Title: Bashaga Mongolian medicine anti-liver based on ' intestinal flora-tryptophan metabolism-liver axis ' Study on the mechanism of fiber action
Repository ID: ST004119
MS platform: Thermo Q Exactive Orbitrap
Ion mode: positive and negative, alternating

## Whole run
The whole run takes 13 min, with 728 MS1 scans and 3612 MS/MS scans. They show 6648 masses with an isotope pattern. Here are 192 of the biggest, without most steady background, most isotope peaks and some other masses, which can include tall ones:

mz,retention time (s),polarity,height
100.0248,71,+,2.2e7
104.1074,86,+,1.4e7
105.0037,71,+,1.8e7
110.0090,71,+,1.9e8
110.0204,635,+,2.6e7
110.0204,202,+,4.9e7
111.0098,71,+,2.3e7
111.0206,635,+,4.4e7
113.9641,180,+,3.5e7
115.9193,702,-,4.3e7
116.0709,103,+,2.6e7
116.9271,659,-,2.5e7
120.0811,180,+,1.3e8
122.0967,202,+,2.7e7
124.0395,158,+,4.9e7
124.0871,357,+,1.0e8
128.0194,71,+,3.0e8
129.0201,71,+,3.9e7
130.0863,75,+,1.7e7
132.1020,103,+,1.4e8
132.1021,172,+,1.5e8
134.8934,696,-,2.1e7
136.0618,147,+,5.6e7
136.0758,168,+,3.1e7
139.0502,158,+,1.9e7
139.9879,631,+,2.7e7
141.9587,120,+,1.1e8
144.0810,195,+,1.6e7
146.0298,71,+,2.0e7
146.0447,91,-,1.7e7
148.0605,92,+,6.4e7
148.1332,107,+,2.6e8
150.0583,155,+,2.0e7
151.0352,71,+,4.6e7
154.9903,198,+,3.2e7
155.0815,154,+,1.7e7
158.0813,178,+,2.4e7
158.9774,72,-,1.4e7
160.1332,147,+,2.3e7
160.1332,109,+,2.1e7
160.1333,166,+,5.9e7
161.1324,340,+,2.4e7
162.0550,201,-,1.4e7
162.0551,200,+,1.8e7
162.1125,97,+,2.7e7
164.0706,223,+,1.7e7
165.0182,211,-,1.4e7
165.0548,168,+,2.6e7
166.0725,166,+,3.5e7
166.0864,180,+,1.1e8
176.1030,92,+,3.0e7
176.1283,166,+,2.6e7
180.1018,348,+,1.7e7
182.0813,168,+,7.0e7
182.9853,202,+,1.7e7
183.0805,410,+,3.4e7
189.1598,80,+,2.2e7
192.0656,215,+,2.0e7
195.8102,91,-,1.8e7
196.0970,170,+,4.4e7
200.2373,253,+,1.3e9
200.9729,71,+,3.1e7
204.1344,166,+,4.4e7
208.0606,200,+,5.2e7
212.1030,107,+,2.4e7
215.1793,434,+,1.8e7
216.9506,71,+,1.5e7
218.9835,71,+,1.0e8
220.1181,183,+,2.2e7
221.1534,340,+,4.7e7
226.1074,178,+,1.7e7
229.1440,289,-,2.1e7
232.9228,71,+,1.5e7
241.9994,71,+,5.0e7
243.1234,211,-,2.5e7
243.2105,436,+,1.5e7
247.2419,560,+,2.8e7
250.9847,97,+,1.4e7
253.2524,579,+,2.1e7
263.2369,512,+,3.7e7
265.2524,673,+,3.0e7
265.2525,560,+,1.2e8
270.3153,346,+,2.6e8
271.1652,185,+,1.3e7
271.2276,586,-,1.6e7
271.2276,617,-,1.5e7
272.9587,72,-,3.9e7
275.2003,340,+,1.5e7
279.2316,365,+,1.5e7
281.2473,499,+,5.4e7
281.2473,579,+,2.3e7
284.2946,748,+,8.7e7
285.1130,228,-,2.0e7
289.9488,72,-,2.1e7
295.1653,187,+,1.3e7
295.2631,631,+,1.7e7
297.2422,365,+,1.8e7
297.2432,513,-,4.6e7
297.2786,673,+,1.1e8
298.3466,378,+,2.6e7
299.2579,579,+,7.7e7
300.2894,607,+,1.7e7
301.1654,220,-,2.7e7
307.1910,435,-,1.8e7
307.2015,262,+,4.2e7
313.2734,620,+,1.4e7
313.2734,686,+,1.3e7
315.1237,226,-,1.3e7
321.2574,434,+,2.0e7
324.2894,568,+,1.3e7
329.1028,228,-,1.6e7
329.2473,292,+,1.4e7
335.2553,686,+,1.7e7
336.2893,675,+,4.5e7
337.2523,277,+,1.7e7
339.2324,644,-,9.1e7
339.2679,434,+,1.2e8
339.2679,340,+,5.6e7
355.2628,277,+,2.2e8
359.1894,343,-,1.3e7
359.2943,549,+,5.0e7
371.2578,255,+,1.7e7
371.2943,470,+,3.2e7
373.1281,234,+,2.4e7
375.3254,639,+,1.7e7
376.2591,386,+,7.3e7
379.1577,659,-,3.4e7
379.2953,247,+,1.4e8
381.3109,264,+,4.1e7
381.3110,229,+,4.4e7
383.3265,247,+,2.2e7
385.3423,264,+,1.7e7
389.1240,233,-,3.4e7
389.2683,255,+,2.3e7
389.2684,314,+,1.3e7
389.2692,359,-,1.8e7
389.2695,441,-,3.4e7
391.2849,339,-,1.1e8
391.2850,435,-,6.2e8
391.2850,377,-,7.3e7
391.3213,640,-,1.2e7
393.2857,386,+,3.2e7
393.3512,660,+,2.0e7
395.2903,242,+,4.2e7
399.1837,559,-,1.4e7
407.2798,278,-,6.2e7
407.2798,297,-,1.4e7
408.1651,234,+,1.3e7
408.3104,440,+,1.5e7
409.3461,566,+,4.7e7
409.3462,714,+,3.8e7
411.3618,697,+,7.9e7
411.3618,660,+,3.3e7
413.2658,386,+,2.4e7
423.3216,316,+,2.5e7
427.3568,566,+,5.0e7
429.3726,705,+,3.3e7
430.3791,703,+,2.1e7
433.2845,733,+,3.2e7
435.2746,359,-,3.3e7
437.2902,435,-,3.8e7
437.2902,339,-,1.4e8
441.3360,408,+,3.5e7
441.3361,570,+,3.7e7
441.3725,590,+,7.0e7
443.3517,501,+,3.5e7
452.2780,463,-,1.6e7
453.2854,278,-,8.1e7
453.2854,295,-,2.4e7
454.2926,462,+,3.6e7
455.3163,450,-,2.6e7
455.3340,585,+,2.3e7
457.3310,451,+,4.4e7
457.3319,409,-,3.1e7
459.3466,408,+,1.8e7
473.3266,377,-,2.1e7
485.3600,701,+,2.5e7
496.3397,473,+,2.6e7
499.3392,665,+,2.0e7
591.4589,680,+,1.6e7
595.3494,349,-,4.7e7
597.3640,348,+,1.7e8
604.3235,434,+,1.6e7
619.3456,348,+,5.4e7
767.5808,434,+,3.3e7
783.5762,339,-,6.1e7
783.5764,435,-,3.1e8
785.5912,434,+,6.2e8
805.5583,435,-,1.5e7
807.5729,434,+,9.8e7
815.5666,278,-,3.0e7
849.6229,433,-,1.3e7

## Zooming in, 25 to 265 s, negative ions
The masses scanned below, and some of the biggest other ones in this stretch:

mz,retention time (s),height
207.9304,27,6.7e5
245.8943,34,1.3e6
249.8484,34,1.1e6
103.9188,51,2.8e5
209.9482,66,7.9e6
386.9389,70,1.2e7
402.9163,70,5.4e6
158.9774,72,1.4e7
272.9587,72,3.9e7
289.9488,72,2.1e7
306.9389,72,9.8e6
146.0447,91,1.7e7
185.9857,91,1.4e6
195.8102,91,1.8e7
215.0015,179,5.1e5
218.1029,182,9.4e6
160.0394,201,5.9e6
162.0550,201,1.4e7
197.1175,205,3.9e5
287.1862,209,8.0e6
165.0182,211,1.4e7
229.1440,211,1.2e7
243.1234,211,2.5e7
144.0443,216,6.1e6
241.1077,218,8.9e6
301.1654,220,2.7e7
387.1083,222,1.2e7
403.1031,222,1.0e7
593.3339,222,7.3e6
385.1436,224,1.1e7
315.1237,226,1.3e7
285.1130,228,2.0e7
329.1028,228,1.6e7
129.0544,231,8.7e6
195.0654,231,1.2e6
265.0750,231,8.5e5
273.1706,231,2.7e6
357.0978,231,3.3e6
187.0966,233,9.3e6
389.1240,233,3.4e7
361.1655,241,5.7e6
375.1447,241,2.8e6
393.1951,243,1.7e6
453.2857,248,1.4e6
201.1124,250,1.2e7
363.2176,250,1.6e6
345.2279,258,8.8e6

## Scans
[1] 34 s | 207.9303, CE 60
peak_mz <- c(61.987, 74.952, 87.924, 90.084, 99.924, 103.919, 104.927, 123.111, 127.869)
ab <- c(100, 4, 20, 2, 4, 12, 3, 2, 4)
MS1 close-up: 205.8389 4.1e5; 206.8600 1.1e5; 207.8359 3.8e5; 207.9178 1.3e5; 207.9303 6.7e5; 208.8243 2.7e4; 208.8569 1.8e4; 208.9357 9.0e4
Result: Likely inorganic or metal-containing ion. (p = 0.80)

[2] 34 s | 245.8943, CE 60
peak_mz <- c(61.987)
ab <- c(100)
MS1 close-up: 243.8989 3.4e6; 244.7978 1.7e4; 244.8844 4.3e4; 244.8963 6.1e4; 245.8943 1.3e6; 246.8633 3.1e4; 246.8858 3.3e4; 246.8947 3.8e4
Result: Likely inorganic or metal-containing ion. A better scan would help confirm this. (p = 0.78)

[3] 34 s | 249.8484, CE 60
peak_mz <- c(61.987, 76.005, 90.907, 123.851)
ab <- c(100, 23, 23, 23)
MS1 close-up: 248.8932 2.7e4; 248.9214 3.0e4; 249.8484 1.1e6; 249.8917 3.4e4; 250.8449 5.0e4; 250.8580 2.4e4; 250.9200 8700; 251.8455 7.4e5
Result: Likely inorganic or metal-containing ion. (p = 0.65)

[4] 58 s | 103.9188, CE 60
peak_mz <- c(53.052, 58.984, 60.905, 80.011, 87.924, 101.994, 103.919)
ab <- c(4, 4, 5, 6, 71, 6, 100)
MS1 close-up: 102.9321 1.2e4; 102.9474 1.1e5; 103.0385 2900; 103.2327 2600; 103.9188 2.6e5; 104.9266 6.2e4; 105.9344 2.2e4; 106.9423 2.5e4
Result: Likely inorganic or metal-containing ion. (p = 0.65)

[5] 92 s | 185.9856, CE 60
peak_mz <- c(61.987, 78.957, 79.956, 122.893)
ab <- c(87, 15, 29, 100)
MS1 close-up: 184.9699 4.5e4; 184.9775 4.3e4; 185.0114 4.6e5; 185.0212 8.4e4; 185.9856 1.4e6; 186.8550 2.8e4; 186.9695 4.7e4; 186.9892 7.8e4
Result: Likely inorganic or metal-containing ion. (p = 0.80)

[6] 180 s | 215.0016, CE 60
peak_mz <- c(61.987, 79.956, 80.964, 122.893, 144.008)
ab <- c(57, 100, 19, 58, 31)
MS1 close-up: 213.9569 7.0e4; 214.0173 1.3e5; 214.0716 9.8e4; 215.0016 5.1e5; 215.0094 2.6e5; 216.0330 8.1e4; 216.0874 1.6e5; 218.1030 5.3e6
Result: Likely inorganic or metal-containing ion. (p = 0.80)

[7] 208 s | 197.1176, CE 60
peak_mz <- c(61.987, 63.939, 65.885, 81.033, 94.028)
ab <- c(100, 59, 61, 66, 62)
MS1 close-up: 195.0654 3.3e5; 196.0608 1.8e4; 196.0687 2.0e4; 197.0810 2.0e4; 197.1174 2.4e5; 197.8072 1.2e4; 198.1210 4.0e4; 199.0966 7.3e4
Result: Tentative composition C11H17O3-. This ion alone may not settle the call. Much of the strong signal is not assigned to this ion.

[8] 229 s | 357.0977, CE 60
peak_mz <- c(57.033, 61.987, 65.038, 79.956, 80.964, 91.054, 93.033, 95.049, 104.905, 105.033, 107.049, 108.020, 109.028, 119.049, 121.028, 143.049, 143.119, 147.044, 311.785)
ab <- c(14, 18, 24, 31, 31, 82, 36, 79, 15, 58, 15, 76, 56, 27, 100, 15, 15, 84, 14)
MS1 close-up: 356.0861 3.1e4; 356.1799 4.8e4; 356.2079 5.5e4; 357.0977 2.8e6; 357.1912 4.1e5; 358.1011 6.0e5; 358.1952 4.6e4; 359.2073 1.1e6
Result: Tentative composition C19H17O7-. Much of the strong signal is not assigned to this ion.

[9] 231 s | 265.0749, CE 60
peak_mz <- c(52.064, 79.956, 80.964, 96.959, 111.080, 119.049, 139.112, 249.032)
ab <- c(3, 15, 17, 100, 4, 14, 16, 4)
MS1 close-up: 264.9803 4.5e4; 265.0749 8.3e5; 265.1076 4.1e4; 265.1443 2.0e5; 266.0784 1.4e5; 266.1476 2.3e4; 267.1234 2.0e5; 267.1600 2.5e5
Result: Tentative composition C10H17O6S-. A better scan would help confirm this.

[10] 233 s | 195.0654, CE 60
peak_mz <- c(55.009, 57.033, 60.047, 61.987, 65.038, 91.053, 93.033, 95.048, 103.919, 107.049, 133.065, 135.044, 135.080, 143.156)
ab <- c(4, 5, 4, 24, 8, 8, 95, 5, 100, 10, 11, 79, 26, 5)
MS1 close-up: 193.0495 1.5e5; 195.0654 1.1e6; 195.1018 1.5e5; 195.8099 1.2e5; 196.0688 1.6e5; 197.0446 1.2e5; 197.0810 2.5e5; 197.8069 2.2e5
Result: Mass differences fit C2H4O2 to 135.044.

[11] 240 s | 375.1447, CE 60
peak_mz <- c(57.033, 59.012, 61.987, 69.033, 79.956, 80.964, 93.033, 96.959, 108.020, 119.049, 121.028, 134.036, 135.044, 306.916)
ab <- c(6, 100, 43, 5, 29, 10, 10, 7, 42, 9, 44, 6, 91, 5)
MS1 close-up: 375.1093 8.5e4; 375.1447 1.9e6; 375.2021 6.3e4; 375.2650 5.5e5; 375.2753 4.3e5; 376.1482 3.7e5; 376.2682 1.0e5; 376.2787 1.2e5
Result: Tentative composition C20H23O7-. This ion alone may not settle the call. Much of the strong signal is not assigned to this ion.

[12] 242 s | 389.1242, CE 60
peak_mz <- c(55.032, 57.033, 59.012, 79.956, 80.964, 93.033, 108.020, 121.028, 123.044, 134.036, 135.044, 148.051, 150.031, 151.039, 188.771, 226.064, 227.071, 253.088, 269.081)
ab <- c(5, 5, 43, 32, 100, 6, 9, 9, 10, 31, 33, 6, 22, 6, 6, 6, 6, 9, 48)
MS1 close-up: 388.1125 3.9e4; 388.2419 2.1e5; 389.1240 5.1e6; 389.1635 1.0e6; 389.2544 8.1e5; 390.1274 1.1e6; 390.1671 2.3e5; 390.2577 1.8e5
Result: Tentative composition C20H21O8-. This ion alone may not settle the call. Much of the strong signal is not assigned to this ion.

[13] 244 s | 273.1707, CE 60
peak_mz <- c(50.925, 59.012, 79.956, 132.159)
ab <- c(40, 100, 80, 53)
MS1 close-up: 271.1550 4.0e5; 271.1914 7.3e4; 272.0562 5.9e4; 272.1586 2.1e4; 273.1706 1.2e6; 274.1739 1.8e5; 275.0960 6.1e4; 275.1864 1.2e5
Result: Tentative composition C14H25O5-. Much of the strong signal is not assigned to this ion.

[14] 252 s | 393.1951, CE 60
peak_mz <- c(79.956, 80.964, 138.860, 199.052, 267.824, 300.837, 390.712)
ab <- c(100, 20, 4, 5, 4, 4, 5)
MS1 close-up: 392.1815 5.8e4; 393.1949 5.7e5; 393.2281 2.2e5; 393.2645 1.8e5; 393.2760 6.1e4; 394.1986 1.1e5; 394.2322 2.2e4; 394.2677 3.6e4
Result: Tentative composition C18H33O7S-. A better scan would help confirm this.

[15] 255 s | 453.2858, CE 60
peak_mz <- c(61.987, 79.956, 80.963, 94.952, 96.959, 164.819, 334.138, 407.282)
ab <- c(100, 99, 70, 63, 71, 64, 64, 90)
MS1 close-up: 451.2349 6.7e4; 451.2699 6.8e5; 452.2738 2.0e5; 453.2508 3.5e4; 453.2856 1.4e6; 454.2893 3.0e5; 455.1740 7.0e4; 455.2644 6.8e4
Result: Tentative composition C25H41O7-. Much of the strong signal is not assigned to this ion.

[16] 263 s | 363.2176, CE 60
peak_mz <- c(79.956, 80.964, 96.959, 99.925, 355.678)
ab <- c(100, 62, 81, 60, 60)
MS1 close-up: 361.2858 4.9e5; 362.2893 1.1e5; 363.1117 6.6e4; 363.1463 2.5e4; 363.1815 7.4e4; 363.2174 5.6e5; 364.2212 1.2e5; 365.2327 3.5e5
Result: The ion is C21H31O5-. Much of the strong signal is not assigned to this ion.

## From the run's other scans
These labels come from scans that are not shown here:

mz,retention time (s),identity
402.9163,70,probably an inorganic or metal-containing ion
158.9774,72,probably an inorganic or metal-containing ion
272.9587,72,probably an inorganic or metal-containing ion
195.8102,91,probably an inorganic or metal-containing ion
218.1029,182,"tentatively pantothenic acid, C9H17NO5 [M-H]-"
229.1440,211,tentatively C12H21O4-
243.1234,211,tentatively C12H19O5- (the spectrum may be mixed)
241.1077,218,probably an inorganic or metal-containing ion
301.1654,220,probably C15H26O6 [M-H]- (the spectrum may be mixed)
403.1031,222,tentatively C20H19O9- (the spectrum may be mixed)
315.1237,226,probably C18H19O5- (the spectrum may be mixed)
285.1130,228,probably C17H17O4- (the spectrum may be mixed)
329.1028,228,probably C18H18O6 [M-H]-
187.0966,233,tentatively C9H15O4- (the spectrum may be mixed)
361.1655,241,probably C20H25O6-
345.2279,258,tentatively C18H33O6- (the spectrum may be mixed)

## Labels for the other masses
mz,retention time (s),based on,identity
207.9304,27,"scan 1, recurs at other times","probably an inorganic or metal-containing ion (perhaps background, or a peak's tail)"
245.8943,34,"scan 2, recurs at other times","probably an inorganic or metal-containing ion (perhaps background, or a peak's tail)"
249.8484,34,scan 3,probably an inorganic or metal-containing ion
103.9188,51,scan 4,probably an inorganic or metal-containing ion
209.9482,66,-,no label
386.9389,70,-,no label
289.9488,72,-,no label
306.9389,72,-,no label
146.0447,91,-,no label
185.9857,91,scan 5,probably an inorganic or metal-containing ion
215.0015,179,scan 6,probably an inorganic or metal-containing ion
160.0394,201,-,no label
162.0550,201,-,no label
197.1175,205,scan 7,tentatively C11H17O3- (the spectrum may be mixed)
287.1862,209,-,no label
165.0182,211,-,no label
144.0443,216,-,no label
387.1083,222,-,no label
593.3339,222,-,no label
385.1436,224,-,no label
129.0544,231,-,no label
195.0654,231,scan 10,no label
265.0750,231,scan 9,tentatively C10H17O6S-
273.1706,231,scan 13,tentatively C14H25O5- (the spectrum may be mixed)
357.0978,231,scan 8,tentatively C19H17O7- (the spectrum may be mixed)
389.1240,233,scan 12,tentatively C20H21O8- (the spectrum may be mixed)
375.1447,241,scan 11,tentatively C20H23O7- (the spectrum may be mixed)
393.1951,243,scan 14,tentatively C18H33O7S-
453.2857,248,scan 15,tentatively C25H41O7- (the spectrum may be mixed)
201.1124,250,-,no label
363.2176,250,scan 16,probably C21H31O5- (the spectrum may be mixed)